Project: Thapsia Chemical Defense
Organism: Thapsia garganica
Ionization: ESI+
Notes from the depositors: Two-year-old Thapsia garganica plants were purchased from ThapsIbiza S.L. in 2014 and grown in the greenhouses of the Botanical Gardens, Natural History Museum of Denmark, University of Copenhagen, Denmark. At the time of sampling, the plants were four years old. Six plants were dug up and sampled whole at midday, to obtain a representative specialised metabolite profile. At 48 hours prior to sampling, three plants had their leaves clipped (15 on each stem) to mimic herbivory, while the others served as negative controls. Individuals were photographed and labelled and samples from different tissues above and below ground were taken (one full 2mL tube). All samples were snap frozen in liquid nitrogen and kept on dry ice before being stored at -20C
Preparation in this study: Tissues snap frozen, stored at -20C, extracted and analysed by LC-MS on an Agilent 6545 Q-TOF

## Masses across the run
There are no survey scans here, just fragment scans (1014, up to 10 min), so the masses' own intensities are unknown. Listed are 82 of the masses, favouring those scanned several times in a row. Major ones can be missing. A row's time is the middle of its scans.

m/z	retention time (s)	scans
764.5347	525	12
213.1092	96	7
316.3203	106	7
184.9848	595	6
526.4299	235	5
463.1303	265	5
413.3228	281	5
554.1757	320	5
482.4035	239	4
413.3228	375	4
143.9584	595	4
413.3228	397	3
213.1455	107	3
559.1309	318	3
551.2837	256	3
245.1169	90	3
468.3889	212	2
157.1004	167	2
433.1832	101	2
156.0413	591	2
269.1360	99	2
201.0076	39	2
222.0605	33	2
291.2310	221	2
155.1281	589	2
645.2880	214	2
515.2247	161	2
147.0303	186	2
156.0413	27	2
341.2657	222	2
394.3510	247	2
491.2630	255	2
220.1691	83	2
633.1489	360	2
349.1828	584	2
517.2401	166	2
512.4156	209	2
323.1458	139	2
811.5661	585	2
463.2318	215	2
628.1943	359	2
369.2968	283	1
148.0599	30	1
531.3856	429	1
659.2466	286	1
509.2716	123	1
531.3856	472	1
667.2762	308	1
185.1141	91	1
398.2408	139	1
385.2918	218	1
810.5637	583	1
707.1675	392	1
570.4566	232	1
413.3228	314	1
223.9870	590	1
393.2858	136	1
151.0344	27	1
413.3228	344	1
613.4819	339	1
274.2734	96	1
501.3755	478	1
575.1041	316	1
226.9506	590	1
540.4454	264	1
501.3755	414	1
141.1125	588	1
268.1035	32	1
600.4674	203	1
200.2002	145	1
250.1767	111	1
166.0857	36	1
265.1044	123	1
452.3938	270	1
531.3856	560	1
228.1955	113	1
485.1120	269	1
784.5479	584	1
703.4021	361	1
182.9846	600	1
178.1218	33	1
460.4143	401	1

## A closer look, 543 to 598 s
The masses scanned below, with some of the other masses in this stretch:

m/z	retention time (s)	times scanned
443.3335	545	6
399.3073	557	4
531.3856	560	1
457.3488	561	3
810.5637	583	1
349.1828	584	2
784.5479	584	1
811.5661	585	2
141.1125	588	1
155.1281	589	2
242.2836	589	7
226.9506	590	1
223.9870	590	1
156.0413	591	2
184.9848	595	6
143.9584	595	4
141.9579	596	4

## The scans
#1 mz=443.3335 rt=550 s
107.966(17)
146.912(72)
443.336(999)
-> Tentative composition C23H48NaO6+. A better scan would help confirm this.

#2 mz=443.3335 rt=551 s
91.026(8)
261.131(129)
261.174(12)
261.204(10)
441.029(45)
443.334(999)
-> Tentative composition C23H48NaO6+. (p = 0.70). Likely class: Organooxygen compounds.
Peak assignments: 261.131 C10H22NaO6+; 261.204 C14H29O4+; 443.334 precursor
Ranked candidates for C23H48O6 [M+Na]+: 2-[2-[2-[2-(2-tridecoxyethoxy)ethoxy]ethoxy]ethoxy]ethanol, CCCCCCCCCCCCCOCCOCCOCCOCCOCCO: 0.28; CC(C)CCCCCCCCCCOCCOCCOCCOCCOCCO: 0.03; none of these: 0.69

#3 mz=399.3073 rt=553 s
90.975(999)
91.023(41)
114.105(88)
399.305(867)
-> Tentative composition C21H44NaO5+. A better scan would help confirm this. Much of the strong signal is not assigned to this ion.

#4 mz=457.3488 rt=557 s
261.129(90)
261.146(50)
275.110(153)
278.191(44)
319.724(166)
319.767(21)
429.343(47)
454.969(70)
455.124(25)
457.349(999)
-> Tentative composition C24H50NaO6+. A better scan would help confirm this.

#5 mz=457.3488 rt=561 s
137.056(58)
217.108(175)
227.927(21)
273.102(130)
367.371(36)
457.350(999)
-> Tentative composition C24H50NaO6+. A better scan would help confirm this.

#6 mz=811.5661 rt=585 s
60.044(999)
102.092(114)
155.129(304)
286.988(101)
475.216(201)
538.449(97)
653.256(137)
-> Small ions: 102.092 C5H12NO+, 60.044 C2H6NO+. No confident formula. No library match.

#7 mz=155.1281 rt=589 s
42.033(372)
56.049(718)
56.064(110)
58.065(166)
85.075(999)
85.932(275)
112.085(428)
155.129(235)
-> Likely formula C7H14N4 ([M+H]+, ion C7H15N4+). (p = 0.93).
Peak assignments: 42.033 C2H4N+; 56.049 C3H6N+; 58.065 C3H8N+; 85.075 C4H9N2+; 155.129 precursor
Ranked candidates for C7H14N4 [M+H]+: 1,3,6,8-tetrazatricyclo[4.3.1.13,8]undecane, C1CN2CN3CN1CN(C2)C3: 0.26; 2-methyl-1,3,5,7-tetrazatricyclo[3.3.1.13,7]decane, CC1N2CN3CN(C2)CN1C3: 0.09; CN1CN2CC(=N)CN(C1)C2 (in silico): 0.04; none of these: 0.61

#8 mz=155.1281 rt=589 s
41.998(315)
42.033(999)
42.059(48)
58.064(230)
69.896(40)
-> Likely formula C7H14N4 ([M+H]+, ion C7H15N4+). (p = 0.86).
Peak assignments: 42.033 C2H4N+; 58.064 C3H8N+

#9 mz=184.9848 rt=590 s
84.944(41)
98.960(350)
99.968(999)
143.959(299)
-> Likely inorganic or metal-containing ion. (p = 0.80)

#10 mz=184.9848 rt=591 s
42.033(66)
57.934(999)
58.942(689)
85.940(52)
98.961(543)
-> Likely inorganic or metal-containing ion. (p = 0.80)

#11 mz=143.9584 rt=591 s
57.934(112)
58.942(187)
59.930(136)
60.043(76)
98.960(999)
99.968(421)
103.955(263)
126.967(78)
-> Likely inorganic or metal-containing ion. (p = 0.80)

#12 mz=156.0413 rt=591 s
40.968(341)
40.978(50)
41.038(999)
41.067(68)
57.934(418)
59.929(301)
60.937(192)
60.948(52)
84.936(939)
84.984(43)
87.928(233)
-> Tentative composition C3H11NO4P+. A better scan would help confirm this. Much of the strong signal is not assigned to this ion.

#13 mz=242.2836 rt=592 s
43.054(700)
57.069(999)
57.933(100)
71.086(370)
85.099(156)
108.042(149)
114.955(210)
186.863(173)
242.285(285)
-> Composition C16H36N+; not identified further. (p = 0.98). Likely class: Organonitrogen compounds. A better scan would help confirm this.
Peak assignments: 43.054 C3H7+; 57.069 C4H9+; 71.086 C5H11+; 242.285 precursor

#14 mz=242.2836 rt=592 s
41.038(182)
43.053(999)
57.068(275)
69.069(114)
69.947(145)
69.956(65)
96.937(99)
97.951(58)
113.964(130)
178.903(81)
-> Composition C16H36N+; not identified further. (p = 0.98). Likely class: Organonitrogen compounds. A better scan would help confirm this.
Peak assignments: 41.038 C3H5+; 43.053 C3H7+; 69.069 C5H9+

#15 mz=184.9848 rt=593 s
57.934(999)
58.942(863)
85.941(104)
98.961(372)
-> Likely inorganic or metal-containing ion. (p = 0.80)

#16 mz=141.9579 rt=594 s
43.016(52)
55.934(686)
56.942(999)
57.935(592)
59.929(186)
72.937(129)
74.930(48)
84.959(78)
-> Likely inorganic or metal-containing ion. (p = 0.80)

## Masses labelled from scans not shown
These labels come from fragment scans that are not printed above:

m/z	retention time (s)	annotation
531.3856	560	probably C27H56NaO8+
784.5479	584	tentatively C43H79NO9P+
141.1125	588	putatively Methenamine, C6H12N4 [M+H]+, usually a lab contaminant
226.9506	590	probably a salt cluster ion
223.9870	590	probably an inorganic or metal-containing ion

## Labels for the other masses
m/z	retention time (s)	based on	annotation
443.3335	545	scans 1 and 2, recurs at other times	tentatively C23H48NaO6+ (perhaps background, or a peak's tail)
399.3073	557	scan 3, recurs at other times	tentatively C21H44NaO5+ (the spectrum may be mixed) (perhaps background, or a peak's tail)
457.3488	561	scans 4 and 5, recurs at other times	tentatively C24H50NaO6+ (perhaps background, or a peak's tail)
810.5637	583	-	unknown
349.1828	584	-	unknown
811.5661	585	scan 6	unknown
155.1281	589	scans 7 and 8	probably C7H14N4 [M+H]+
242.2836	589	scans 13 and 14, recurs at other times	probably C16H36N+ (perhaps background, or a peak's tail)
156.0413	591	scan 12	tentatively C3H11NO4P+ (the spectrum may be mixed)
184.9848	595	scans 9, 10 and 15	probably an inorganic or metal-containing ion
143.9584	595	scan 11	probably an inorganic or metal-containing ion
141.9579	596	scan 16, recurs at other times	probably an inorganic or metal-containing ion (perhaps background, or a peak's tail)